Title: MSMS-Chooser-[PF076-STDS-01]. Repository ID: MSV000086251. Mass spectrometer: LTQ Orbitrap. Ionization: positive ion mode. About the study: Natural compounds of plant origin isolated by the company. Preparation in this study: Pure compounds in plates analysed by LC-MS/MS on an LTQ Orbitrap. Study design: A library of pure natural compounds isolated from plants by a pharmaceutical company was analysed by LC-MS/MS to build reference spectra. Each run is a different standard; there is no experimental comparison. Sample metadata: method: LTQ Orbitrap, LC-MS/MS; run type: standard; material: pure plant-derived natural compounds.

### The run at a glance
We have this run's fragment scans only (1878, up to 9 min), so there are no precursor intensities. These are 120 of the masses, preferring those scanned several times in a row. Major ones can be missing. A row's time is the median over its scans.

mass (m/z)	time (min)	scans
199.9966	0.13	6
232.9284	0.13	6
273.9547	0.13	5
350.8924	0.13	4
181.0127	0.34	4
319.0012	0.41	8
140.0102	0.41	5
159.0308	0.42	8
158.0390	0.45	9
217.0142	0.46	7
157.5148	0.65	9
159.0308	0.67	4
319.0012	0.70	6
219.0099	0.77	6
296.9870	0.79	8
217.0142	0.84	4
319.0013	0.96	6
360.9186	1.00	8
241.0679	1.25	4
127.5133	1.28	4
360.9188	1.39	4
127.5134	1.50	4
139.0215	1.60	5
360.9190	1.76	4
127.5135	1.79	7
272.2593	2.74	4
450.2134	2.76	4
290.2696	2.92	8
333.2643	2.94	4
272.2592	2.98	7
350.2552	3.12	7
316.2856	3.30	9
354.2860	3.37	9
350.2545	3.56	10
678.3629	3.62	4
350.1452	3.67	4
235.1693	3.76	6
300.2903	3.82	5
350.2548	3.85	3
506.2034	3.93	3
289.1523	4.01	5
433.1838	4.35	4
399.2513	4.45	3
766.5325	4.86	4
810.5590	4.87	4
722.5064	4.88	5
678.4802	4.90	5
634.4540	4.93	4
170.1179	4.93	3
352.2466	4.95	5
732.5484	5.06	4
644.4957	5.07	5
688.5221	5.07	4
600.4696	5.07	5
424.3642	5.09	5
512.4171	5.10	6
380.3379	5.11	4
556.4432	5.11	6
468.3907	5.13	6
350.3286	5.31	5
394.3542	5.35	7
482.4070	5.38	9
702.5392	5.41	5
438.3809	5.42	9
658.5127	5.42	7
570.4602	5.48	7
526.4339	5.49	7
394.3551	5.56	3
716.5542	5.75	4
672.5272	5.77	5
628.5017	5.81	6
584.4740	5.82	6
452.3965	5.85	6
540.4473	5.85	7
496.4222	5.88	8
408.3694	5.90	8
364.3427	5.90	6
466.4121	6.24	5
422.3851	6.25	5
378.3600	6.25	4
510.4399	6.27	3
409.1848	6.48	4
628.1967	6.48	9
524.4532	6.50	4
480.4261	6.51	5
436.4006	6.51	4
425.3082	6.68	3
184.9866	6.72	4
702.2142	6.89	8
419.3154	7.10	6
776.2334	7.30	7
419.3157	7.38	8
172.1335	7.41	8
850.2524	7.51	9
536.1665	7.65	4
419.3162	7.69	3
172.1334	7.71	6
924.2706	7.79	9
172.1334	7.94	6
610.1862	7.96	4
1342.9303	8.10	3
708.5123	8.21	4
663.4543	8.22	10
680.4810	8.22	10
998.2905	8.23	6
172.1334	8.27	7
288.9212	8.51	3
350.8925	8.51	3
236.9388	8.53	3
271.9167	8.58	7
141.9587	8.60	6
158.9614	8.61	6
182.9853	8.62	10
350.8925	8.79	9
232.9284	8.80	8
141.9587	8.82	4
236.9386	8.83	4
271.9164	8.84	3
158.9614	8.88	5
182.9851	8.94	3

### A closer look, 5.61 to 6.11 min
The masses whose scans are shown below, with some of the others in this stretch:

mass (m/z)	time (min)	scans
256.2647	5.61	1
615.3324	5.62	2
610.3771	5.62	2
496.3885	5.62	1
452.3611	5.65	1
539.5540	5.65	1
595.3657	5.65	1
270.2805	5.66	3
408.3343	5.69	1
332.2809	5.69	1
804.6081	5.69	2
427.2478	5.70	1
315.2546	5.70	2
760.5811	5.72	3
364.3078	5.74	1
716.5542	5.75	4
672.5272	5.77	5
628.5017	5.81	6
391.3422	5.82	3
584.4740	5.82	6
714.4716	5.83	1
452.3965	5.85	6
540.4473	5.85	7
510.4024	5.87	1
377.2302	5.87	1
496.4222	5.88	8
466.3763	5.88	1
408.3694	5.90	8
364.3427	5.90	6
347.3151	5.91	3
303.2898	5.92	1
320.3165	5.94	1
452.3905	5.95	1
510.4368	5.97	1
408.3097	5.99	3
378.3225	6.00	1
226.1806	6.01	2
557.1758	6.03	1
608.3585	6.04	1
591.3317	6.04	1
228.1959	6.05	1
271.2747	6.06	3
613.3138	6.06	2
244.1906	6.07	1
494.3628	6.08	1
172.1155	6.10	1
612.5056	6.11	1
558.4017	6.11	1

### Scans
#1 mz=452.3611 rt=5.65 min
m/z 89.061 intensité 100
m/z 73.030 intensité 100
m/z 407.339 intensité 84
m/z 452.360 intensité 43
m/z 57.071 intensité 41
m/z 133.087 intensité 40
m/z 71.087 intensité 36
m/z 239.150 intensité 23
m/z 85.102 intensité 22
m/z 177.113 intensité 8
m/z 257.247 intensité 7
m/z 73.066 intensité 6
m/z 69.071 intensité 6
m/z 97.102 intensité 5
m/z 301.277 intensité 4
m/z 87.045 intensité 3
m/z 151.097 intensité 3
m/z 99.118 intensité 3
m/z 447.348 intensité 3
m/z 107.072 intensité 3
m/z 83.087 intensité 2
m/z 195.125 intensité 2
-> Ion C23H50NO7+, likely [M+NH4]+ of C23H46O7; structure open. Confidence 0.86. Class: Carboxylic acids and derivatives.
Peak formulas, by exact mass: m/z 57.071 C4H9+; m/z 69.071 C5H9+; m/z 71.087 C5H11+; m/z 73.030 C3H5O2+; m/z 73.066 C4H9O+; m/z 85.102 C6H13+; m/z 89.061 C4H9O2+; m/z 97.102 C7H13+; m/z 133.087 C6H13O3+; m/z 177.113 C8H17O4+; m/z 239.150 C10H23O6+; m/z 257.247 C16H33O2+; m/z 301.277 C18H37O3+; m/z 407.339 C22H47O6+ (loss of CH3NO); m/z 452.360 C23H50NO7+ (precursor)
Structure candidates for C23H46O7 [M+NH4]+, most likely first: CCCCCCCCCCCCOCCOCCOCCOCCOCCOC=O (in silico): 0.09; C=CCCCCCCCCCOCCOCCOCCOCCOCCOCCO: 0.07; not listed: 0.84

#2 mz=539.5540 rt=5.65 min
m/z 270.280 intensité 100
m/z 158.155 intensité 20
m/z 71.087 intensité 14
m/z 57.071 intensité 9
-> Best ion formula, uncertain: C34H71N2O2+. Confidence 0.89.
Peak formulas, by exact mass: m/z 57.071 C4H9+; m/z 71.087 C5H11+; m/z 158.155 C9H20NO+; m/z 270.280 C17H36NO+

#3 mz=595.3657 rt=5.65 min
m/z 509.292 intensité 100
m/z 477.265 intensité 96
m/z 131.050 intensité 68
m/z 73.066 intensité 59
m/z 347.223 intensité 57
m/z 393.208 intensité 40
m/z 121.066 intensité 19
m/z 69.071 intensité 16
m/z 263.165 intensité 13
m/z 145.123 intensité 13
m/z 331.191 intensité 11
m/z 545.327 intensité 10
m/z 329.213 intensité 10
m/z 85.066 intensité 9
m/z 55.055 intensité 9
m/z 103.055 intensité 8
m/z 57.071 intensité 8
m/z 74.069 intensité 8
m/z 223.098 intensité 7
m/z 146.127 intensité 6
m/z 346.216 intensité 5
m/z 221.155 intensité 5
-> Small ions: 103.055 C8H7+, 69.071 C5H9+, 57.071 C4H9+, 55.055 C4H7+. Formula candidates: C36H51O7+ 0.15. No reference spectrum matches.

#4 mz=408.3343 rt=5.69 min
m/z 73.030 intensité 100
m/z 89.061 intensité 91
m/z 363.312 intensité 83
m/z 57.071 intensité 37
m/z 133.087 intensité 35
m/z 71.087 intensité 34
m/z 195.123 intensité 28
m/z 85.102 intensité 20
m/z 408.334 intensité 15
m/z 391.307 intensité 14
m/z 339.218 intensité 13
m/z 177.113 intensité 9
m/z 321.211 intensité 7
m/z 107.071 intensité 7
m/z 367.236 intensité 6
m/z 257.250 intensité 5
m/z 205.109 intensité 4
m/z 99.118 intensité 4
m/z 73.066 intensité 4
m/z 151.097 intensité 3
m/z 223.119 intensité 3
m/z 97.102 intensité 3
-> Tentatively 2-[2-[2-(2-dodecoxyethoxy)ethoxy]ethoxy]ethyl formate, CCCCCCCCCCCCOCCOCCOCCOCCOC=O or a related isomer (C21H42O6, [M+NH4]+). Confidence 0.69. Class: Carboxylic acids and derivatives.
Peak formulas, by exact mass: m/z 57.071 C4H9+; m/z 71.087 C5H11+; m/z 73.030 C3H5O2+; m/z 85.102 C6H13+; m/z 99.118 C7H15+; m/z 107.071 C4H11O3+; m/z 195.123 C8H19O5+; m/z 205.109 C9H17O5+; m/z 257.250 C16H33O2+; m/z 363.312 C20H43O5+ (loss of CH3NO); m/z 391.307 C21H43O6+ (loss of NH3); m/z 408.334 C21H46NO6+ (precursor)

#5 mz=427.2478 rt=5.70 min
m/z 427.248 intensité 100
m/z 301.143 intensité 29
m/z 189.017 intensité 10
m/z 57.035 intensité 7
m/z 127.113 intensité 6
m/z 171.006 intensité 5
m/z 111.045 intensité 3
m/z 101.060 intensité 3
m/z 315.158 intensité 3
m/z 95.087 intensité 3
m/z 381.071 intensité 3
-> Ion C24H36NaO5+, likely [M+Na]+ of C24H36O5; structure open. Confidence 0.83. Class: Benzene and substituted derivatives.
Peak formulas, by exact mass: m/z 57.035 C3H5O+; m/z 95.087 C7H11+; m/z 101.060 C5H9O2+; m/z 111.045 C6H7O2+; m/z 127.113 C8H15O+; m/z 189.017 C8H6NaO4+; m/z 427.248 C24H36NaO5+ (precursor)
Structure candidates for C24H36O5 [M+Na]+, most likely first: 2-O-octanoyl 1-O-octyl benzene-1,2-dicarboxylate, CCCCCCCCOC(=O)c1ccccc1C(=O)OC(=O)CCCCCCC: 0.11; CCCCC(CC)COC(=O)c1ccccc1C(=O)OCC(CC)CCC(C)=O (in silico): 0.06; not listed: 0.83

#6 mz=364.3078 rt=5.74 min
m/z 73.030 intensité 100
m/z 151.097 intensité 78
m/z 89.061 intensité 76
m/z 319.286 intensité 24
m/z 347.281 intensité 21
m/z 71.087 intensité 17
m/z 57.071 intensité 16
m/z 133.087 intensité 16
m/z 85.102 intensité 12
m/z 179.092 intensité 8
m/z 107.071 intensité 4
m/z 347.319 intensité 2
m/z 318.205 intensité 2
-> Likely 2-[2-(2-dodecoxyethoxy)ethoxy]ethyl formate, CCCCCCCCCCCCOCCOCCOCCOC=O or a close isomer (C19H38O5, [M+NH4]+). Confidence 0.72. Class: Carboxylic acids and derivatives.
Peak formulas, by exact mass: m/z 57.071 C4H9+; m/z 71.087 C5H11+; m/z 73.030 C3H5O2+; m/z 85.102 C6H13+; m/z 151.097 C6H15O4+; m/z 179.092 C7H15O5+; m/z 319.286 C18H39O4+ (loss of CH3NO); m/z 347.281 C19H39O5+ (loss of NH3)

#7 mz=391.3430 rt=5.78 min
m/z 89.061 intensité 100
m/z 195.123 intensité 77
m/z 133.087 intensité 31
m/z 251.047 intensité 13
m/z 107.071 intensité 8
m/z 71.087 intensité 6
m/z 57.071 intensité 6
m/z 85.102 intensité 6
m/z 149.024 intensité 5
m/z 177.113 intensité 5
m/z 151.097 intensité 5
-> Likely 2-[2-[2-(2-tetradecoxyethoxy)ethoxy]ethoxy]ethanol, CCCCCCCCCCCCCCOCCOCCOCCOCCO or a close isomer (C22H46O5, [M+H]+). Confidence 0.71. Class: Organooxygen compounds.
Peak formulas, by exact mass: m/z 57.071 C4H9+; m/z 71.087 C5H11+; m/z 85.102 C6H13+; m/z 107.071 C4H11O3+; m/z 151.097 C6H15O4+; m/z 195.123 C8H19O5+

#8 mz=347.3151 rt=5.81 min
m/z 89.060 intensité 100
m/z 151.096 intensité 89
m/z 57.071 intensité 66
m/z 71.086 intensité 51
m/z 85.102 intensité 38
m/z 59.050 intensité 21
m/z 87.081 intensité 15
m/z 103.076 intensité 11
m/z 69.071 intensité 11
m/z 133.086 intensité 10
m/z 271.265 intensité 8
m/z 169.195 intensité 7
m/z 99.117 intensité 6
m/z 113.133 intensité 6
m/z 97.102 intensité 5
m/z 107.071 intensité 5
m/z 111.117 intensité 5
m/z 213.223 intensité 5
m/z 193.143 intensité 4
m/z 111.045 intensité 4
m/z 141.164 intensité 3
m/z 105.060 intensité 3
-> Tentatively 2-[2-(2-tetradecoxyethoxy)ethoxy]ethanol, CCCCCCCCCCCCCCOCCOCCOCCO or a related isomer (C20H42O4, [M+H]+). Confidence 0.69. Class: Organooxygen compounds.
Peak formulas, by exact mass: m/z 57.071 C4H9+; m/z 59.050 C3H7O+; m/z 69.071 C5H9+; m/z 71.086 C5H11+; m/z 85.102 C6H13+; m/z 87.081 C5H11O+; m/z 97.102 C7H13+; m/z 99.117 C7H15+; m/z 103.076 C5H11O2+; m/z 107.071 C4H11O3+; m/z 111.117 C8H15+; m/z 113.133 C8H17+; m/z 151.096 C6H15O4+; m/z 169.195 C12H25+; m/z 193.143 C9H21O4+; m/z 213.223 C14H29O+; m/z 271.265 C17H35O2+ (loss of C3H8O2)

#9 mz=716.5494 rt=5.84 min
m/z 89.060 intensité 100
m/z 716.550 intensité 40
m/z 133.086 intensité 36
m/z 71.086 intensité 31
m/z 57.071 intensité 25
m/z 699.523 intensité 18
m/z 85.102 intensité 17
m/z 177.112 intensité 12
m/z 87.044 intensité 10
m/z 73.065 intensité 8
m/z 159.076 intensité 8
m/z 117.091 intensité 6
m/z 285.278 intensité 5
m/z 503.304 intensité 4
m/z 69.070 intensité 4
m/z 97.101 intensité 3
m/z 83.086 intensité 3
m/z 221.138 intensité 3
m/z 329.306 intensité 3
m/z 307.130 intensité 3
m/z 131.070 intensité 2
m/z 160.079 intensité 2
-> Tentatively CCCCCCCCCCCCCCOCCOCCOCCOCCOCCOCCOCCOCCOCCOCCOCCO or a related isomer (C36H74O12, [M+NH4]+). Confidence 0.55. Class: Organooxygen compounds.
Peak formulas, by exact mass: m/z 57.071 C4H9+; m/z 71.086 C5H11+; m/z 73.065 C4H9O+; m/z 85.102 C6H13+; m/z 87.044 C4H7O2+; m/z 89.060 C4H9O2+; m/z 117.091 C6H13O2+; m/z 133.086 C6H13O3+; m/z 177.112 C8H17O4+; m/z 285.278 C18H37O2+; m/z 699.523 C36H75O12+ (loss of NH3); m/z 716.550 C36H78NO12+ (precursor)

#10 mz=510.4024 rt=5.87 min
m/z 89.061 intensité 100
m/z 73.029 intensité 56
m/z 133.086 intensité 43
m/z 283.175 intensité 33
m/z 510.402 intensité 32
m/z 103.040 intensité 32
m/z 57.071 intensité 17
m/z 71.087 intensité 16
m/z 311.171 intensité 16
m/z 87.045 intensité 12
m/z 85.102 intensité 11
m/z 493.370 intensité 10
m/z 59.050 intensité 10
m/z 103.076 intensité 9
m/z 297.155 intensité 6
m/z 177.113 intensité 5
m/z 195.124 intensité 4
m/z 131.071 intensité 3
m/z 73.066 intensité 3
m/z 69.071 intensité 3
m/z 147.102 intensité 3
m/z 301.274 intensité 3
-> Best ion formula, uncertain: C26H56NO8+. Confidence 0.58.
Peak formulas, by exact mass: m/z 57.071 C4H9+; m/z 59.050 C3H7O+; m/z 71.087 C5H11+; m/z 73.029 C3H5O2+; m/z 85.102 C6H13+; m/z 87.045 C4H7O2+; m/z 89.061 C4H9O2+; m/z 103.040 C4H7O3+; m/z 103.076 C5H11O2+; m/z 133.086 C6H13O3+; m/z 177.113 C8H17O4+; m/z 195.124 C8H19O5+; m/z 283.175 C12H27O7+; m/z 297.155 C12H25O8+; m/z 311.171 C13H27O8+; m/z 510.402 C26H56NO8+ (precursor)

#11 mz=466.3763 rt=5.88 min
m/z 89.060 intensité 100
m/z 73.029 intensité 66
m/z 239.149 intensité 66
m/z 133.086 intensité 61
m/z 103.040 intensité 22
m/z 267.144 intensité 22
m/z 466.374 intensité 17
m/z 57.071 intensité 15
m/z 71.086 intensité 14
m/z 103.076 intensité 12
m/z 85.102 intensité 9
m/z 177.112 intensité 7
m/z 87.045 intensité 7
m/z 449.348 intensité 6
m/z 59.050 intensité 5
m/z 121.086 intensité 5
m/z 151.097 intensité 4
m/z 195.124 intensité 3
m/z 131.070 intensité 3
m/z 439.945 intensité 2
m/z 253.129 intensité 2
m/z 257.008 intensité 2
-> Ion C24H52NO7+, likely [M+NH4]+ of C24H48O7; structure open. Confidence 0.87. Class: Carboxylic acids and derivatives.
Peak formulas, by exact mass: m/z 57.071 C4H9+; m/z 59.050 C3H7O+; m/z 71.086 C5H11+; m/z 73.029 C3H5O2+; m/z 85.102 C6H13+; m/z 87.045 C4H7O2+; m/z 103.040 C4H7O3+; m/z 103.076 C5H11O2+; m/z 121.086 C5H13O3+; m/z 239.149 C10H23O6+; m/z 267.144 C11H23O7+; m/z 449.348 C24H49O7+ (loss of NH3); m/z 466.374 C24H52NO7+ (precursor)
Structure candidates for C24H48O7 [M+NH4]+, most likely first: CCCCCCCCCCCCCC(=O)OCCOCCOCCOCCOCCO: 0.07; CCCCCCCCCCCCCOCCOCCOCCOCCOCCOC=O (in silico): 0.07; CCCCCCCCCCCCOCCOCCOCCOCCOCCOC(C)=O: 0.04; not listed: 0.82

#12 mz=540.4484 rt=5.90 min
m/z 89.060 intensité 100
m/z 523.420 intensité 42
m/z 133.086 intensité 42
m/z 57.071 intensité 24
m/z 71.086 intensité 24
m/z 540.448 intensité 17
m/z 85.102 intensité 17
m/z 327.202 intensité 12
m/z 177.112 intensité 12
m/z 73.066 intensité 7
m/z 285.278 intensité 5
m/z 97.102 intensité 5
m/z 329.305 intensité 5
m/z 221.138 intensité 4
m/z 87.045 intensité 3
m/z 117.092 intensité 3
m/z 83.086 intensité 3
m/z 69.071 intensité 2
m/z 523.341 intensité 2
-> Tentatively CCCCCCCCCCCCCCOCCOCCOCCOCCOCCOCCOCCO or a related isomer (C28H58O8, [M+NH4]+). Confidence 0.51. Class: Organooxygen compounds.
Peak formulas, by exact mass: m/z 57.071 C4H9+; m/z 71.086 C5H11+; m/z 73.066 C4H9O+; m/z 85.102 C6H13+; m/z 97.102 C7H13+; m/z 285.278 C18H37O2+; m/z 327.202 C14H31O8+; m/z 523.420 C28H59O8+ (loss of NH3); m/z 540.448 C28H62NO8+ (precursor)

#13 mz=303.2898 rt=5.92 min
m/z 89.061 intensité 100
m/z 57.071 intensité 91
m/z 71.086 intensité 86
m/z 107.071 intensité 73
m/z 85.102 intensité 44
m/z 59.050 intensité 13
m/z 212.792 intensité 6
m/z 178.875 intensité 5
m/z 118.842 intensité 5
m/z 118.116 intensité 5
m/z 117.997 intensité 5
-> Tentatively 2-(2-tetradecoxyethoxy)ethanol, CCCCCCCCCCCCCCOCCOCCO or a related isomer (C18H38O3, [M+H]+). Confidence 0.57. Class: Organooxygen compounds.
Peak formulas, by exact mass: m/z 57.071 C4H9+; m/z 59.050 C3H7O+; m/z 71.086 C5H11+; m/z 85.102 C6H13+; m/z 107.071 C4H11O3+

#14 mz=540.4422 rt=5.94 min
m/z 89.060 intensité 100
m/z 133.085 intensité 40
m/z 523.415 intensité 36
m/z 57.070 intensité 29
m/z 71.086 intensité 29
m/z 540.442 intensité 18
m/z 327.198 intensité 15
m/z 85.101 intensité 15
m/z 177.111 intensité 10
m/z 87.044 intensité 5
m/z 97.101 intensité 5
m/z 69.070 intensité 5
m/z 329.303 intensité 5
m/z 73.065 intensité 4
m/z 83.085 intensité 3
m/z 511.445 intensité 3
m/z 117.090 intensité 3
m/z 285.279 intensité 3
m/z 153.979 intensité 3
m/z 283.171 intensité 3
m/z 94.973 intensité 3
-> Tentatively CCCCCCCCCCCCCCOCCOCCOCCOCCOCCOCCOCCO or a related isomer (C28H58O8, [M+NH4]+). Confidence 0.57. Class: Organooxygen compounds.
Peak formulas, by exact mass: m/z 57.070 C4H9+; m/z 69.070 C5H9+; m/z 71.086 C5H11+; m/z 73.065 C4H9O+; m/z 85.101 C6H13+; m/z 87.044 C4H7O2+; m/z 97.101 C7H13+

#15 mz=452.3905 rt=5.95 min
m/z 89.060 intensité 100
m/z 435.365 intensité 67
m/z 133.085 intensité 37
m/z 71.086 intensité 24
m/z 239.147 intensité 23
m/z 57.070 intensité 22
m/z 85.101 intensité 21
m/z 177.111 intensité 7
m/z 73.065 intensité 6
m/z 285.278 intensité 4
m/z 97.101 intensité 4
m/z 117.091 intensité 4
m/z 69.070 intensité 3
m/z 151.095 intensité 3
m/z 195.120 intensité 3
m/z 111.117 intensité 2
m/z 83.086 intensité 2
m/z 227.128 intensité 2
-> Tentatively CCCCCCCCCCCCCCOCCOCCOCCOCCOCCO or a related isomer (C24H50O6, [M+NH4]+). Confidence 0.54. Class: Organooxygen compounds.
Peak formulas, by exact mass: m/z 57.070 C4H9+; m/z 71.086 C5H11+; m/z 73.065 C4H9O+; m/z 85.101 C6H13+

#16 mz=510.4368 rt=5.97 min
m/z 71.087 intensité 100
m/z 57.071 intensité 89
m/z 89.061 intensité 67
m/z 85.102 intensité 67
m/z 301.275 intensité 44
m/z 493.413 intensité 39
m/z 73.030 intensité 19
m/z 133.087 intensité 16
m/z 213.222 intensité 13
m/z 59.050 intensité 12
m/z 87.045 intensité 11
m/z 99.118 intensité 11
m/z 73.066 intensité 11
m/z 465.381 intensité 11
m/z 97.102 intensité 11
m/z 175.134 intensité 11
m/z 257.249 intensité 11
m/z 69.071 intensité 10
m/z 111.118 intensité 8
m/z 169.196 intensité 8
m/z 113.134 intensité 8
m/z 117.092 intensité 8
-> Tentatively CCCCCCCCCCCCCCCOCCOCCOCCOCCOCCOCCO or a related isomer (C27H56O7, [M+NH4]+). Confidence 0.52. Class: Organooxygen compounds.
Peak formulas, by exact mass: m/z 57.071 C4H9+; m/z 59.050 C3H7O+; m/z 69.071 C5H9+; m/z 71.087 C5H11+; m/z 73.030 C3H5O2+; m/z 73.066 C4H9O+; m/z 85.102 C6H13+; m/z 87.045 C4H7O2+; m/z 97.102 C7H13+; m/z 99.118 C7H15+; m/z 111.118 C8H15+; m/z 113.134 C8H17+; m/z 117.092 C6H13O2+; m/z 169.196 C12H25+; m/z 175.134 C9H19O3+; m/z 213.222 C14H29O+; m/z 257.249 C16H33O2+; m/z 465.381 C25H53O7+ (loss of C2H7N); m/z 493.413 C27H57O7+ (loss of NH3)
Structure candidates for C27H56O7 [M+NH4]+, most likely first: CCCCCCCCCCCCCCCOCCOCCOCCOCCOCCOCCO: 0.36; CCCCCCCCCCCCOCCOCCOCCOCCOCCOCCOC(C)C: 0.05; not listed: 0.59

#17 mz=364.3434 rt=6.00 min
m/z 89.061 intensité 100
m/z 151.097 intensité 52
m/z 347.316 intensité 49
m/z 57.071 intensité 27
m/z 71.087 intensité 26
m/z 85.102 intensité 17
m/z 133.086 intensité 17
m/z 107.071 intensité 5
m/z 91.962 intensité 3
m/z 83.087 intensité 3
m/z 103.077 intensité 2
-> Elutes with scan 8, and together they fit one molecule, C20H42O4, as [M+H]+ there and [M+NH4]+ here. Tentatively 2-[2-(2-tetradecoxyethoxy)ethoxy]ethanol, CCCCCCCCCCCCCCOCCOCCOCCO or a related isomer (C20H42O4, [M+NH4]+). Confidence 0.59. Class: Organooxygen compounds.
Peak formulas, by exact mass: m/z 57.071 C4H9+; m/z 71.087 C5H11+; m/z 85.102 C6H13+; m/z 107.071 C4H11O3+; m/z 151.097 C6H15O4+; m/z 347.316 C20H43O4+ (loss of NH3)

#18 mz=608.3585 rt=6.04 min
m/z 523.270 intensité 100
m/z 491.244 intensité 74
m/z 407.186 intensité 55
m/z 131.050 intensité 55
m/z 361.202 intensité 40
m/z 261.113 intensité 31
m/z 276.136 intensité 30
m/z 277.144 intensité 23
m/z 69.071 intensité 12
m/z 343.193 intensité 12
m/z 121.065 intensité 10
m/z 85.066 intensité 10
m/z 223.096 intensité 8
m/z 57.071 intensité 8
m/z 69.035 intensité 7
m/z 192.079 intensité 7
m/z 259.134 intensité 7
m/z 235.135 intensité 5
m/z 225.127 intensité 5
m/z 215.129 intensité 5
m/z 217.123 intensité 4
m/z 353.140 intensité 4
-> Small ions: 69.071 C5H9+, 57.071 C4H9+. Formula candidates: C29H55NO10P+ 0.15; C36H50NO7+ 0.14. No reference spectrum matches.

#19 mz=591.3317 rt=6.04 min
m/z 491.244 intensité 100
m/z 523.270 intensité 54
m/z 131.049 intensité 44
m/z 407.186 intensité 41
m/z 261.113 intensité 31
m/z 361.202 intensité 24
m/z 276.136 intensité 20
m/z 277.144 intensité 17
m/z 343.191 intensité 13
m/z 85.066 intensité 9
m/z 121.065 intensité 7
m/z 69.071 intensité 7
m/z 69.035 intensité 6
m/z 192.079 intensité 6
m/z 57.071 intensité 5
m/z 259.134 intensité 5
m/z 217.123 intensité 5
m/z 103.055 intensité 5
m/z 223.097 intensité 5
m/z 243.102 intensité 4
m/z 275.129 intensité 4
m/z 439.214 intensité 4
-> Best ion formula, uncertain: C36H47O7+. Confidence 0.58.
Peak formulas, by exact mass: m/z 57.071 C4H9+; m/z 69.035 C4H5O+; m/z 69.071 C5H9+; m/z 85.066 C5H9O+; m/z 103.055 C8H7+; m/z 121.065 C8H9O+; m/z 131.049 C9H7O+; m/z 217.123 C14H17O2+; m/z 223.097 C12H15O4+; m/z 259.134 C16H19O3+; m/z 261.113 C15H17O4+; m/z 277.144 C16H21O4+; m/z 343.191 C21H27O4+; m/z 361.202 C21H29O5+; m/z 407.186 C25H27O5+; m/z 491.244 C30H35O6+; m/z 523.270 C31H39O7+ (loss of C5H8)

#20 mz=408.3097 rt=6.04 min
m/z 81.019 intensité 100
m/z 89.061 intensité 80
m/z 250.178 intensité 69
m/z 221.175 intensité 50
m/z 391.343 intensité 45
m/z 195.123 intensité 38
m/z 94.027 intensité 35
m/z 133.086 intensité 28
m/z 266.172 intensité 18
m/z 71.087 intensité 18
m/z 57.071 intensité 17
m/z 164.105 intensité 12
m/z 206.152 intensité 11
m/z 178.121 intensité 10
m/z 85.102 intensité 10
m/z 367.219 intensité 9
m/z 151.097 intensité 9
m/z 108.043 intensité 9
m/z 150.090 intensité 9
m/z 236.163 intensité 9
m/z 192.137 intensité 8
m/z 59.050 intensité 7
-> Best ion formula, uncertain: C22H43NNaO4+. Confidence 0.59.
Peak formulas, by exact mass: m/z 57.071 C4H9+; m/z 59.050 C3H7O+; m/z 71.087 C5H11+; m/z 85.102 C6H13+; m/z 94.027 C3H5NNaO+; m/z 108.043 C4H7NNaO+; m/z 150.090 C7H13NNaO+; m/z 151.097 C6H15O4+; m/z 164.105 C8H15NNaO+; m/z 178.121 C9H17NNaO+; m/z 192.137 C10H19NNaO+; m/z 206.152 C11H21NNaO+; m/z 221.175 C11H25O4+; m/z 236.163 C12H23NNaO2+; m/z 250.178 C13H25NNaO2+; m/z 266.172 C13H25NNaO3+

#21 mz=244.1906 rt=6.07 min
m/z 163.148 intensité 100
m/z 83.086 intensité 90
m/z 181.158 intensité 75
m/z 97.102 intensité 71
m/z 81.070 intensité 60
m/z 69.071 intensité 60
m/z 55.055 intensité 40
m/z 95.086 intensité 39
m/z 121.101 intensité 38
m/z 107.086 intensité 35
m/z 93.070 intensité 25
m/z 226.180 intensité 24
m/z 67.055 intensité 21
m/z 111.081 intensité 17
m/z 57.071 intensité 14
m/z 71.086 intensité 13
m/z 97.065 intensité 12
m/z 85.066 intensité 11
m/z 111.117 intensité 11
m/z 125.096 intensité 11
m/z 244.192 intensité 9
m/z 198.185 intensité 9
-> Ion formula C13H26NO3+; adduct and structure open. Confidence 1.00. Class: Fatty Acyls.
Peak formulas, by exact mass: m/z 55.055 C4H7+; m/z 57.071 C4H9+; m/z 67.055 C5H7+; m/z 69.071 C5H9+; m/z 71.086 C5H11+; m/z 81.070 C6H9+; m/z 83.086 C6H11+; m/z 85.066 C5H9O+; m/z 93.070 C7H9+; m/z 95.086 C7H11+; m/z 97.065 C6H9O+; m/z 97.102 C7H13+; m/z 107.086 C8H11+; m/z 111.081 C7H11O+; m/z 111.117 C8H15+; m/z 121.101 C9H13+; m/z 125.096 C8H13O+; m/z 163.148 C12H19+; m/z 181.158 C12H21O+ (loss of CH5NO2); m/z 198.185 C12H24NO+ (loss of CH2O2); m/z 226.180 C13H24NO2+ (loss of H2O); m/z 244.192 C13H26NO3+ (precursor)

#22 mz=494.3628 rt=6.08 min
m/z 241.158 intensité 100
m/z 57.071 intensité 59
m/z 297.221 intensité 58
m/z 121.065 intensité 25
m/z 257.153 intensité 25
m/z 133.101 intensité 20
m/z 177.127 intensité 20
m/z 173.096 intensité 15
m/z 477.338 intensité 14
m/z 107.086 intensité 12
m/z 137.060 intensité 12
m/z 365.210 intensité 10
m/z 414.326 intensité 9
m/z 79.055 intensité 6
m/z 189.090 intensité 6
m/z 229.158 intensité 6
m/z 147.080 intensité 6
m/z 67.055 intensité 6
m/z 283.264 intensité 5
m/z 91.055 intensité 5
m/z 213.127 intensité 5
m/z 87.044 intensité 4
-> Precursor loses NH3 to 477.338. Formula candidates: C32H48NO3+ 0.78. Under C32H48NO3+: peaks explained: 477.338 C32H45O3+, 365.210 C24H29O3+, 297.221 C21H29O+, 283.264 C18H35O2+, 257.153 C17H21O2+, 241.158 C17H21O+, 229.158 C16H21O+, 213.127 C15H17O+, 189.090 C12H13O2+, 177.127 C12H17O+, 173.096 C12H13O+, 147.080 C10H11O+, 137.060 C8H9O2+, 133.101 C10H13+, 121.065 C8H9O+, 107.086 C8H11+, 91.055 C7H7+, 87.044 C4H7O2+, 79.055 C6H7+, 67.055 C5H7+, 57.071 C4H9+. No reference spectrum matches.

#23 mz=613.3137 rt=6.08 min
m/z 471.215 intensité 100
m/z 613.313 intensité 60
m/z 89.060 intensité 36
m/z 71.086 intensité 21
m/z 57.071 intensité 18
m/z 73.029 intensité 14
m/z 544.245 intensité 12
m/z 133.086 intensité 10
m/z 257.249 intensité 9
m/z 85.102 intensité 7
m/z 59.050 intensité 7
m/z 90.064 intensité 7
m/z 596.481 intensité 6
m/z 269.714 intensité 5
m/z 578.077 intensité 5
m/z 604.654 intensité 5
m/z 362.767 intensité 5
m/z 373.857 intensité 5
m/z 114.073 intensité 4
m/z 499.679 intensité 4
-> Small ions: 89.060 C4H9O2+, 85.102 C6H13+, 73.029 C3H5O2+, 71.086 C5H11+, 59.050 C3H7O+, 57.071 C4H9+. Formula candidates: C38H45O7+ 0.12. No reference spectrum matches.

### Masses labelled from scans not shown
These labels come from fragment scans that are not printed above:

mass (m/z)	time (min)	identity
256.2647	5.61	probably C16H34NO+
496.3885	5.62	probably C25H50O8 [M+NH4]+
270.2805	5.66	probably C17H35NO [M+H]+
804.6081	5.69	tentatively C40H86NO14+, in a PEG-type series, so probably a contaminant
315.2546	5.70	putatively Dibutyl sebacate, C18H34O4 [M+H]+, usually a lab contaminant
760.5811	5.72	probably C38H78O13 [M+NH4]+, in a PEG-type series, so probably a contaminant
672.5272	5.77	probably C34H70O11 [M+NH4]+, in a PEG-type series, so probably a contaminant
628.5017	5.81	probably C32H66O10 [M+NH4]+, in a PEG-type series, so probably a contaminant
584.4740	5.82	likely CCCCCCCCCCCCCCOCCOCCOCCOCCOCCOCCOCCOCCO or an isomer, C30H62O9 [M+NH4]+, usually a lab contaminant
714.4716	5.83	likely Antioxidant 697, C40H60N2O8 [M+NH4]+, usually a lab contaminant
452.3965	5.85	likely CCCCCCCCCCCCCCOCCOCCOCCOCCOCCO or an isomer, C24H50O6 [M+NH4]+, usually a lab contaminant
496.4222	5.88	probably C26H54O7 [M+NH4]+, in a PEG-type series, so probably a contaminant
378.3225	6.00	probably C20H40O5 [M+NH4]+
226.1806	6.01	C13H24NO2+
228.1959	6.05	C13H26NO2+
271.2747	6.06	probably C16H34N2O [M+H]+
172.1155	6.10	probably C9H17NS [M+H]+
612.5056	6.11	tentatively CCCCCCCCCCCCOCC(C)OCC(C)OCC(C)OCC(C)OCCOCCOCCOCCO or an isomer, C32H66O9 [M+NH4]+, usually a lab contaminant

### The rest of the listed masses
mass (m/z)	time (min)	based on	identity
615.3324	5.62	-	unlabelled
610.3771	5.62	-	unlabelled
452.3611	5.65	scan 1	probably C23H46O7 [M+NH4]+
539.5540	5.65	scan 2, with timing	probably [2M+H]+ of the molecule that gives 270.2805 (C17H35NO)
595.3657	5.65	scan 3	unlabelled
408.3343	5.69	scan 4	tentatively 2-[2-[2-(2-dodecoxyethoxy)ethoxy]ethoxy]ethyl formate or an isomer, C21H42O6 [M+NH4]+, usually a lab contaminant
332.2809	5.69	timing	probably [M+NH4]+ of the molecule that gives 315.2546 (putatively Dibutyl sebacate), usually a lab contaminant
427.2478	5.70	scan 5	probably C24H36O5 [M+Na]+
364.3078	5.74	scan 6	likely 2-[2-(2-dodecoxyethoxy)ethoxy]ethyl formate or an isomer, C19H38O5 [M+NH4]+, usually a lab contaminant
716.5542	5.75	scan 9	tentatively CCCCCCCCCCCCCCOCCOCCOCCOCCOCCOCCOCCOCCOCCOCCOCCO or an isomer, C36H74O12 [M+NH4]+, usually a lab contaminant
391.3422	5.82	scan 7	likely 2-[2-[2-(2-tetradecoxyethoxy)ethoxy]ethoxy]ethanol or an isomer, C22H46O5 [M+H]+, usually a lab contaminant
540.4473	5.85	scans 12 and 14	tentatively CCCCCCCCCCCCCCOCCOCCOCCOCCOCCOCCOCCO or an isomer, C28H58O8 [M+NH4]+, usually a lab contaminant
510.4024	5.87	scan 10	tentatively C26H56NO8+
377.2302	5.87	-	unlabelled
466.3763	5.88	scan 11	probably C24H48O7 [M+NH4]+
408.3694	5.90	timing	probably [M+NH4]+ of the molecule that gives 391.3422 (C22H46O5), usually a lab contaminant
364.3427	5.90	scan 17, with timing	probably [M+NH4]+ of the molecule that gives 347.3151 (tentatively 2-[2-(2-tetradecoxyethoxy)ethoxy]ethanol or an isomer), usually a lab contaminant
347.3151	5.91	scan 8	tentatively 2-[2-(2-tetradecoxyethoxy)ethoxy]ethanol or an isomer, C20H42O4 [M+H]+, usually a lab contaminant
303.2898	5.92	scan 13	tentatively 2-(2-tetradecoxyethoxy)ethanol or an isomer, C18H38O3 [M+H]+, usually a lab contaminant
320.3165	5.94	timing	probably [M+NH4]+ of the molecule that gives 303.2898 (tentatively 2-(2-tetradecoxyethoxy)ethanol or an isomer), usually a lab contaminant
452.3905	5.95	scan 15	tentatively CCCCCCCCCCCCCCOCCOCCOCCOCCOCCO or an isomer, C24H50O6 [M+NH4]+, usually a lab contaminant
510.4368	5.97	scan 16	tentatively CCCCCCCCCCCCCCCOCCOCCOCCOCCOCCOCCO or an isomer, C27H56O7 [M+NH4]+, usually a lab contaminant
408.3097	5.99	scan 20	tentatively C22H43NNaO4+
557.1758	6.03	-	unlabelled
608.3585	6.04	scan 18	unlabelled
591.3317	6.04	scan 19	tentatively C36H47O7+
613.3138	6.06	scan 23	unlabelled
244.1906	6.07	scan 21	C13H26NO3+
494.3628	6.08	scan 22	unlabelled
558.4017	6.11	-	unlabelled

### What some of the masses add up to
- At 5.66 min, 2 masses probably come from one molecule, C17H35NO: 270.2805 [M+H]+ and 539.5540 [2M+H]+.
- At 5.70 min, 2 masses probably come from one molecule, putatively Dibutyl sebacate (C18H34O4), usually a lab contaminant: 315.2546 [M+H]+ and 332.2809 [M+NH4]+.
- At 5.82 min, 2 masses probably come from one molecule, likely 2-[2-[2-(2-tetradecoxyethoxy)ethoxy]ethoxy]ethanol or an isomer (C22H46O5), usually a lab contaminant: 391.3422 [M+H]+ and 408.3694 [M+NH4]+.
- At 5.91 min, 2 masses probably come from one molecule, tentatively 2-[2-(2-tetradecoxyethoxy)ethoxy]ethanol or an isomer (C20H42O4), usually a lab contaminant: 347.3151 [M+H]+ and 364.3427 [M+NH4]+.
- At 5.92 min, 2 masses probably come from one molecule, tentatively 2-(2-tetradecoxyethoxy)ethanol or an isomer (C18H38O3), usually a lab contaminant: 303.2898 [M+H]+ and 320.3165 [M+NH4]+.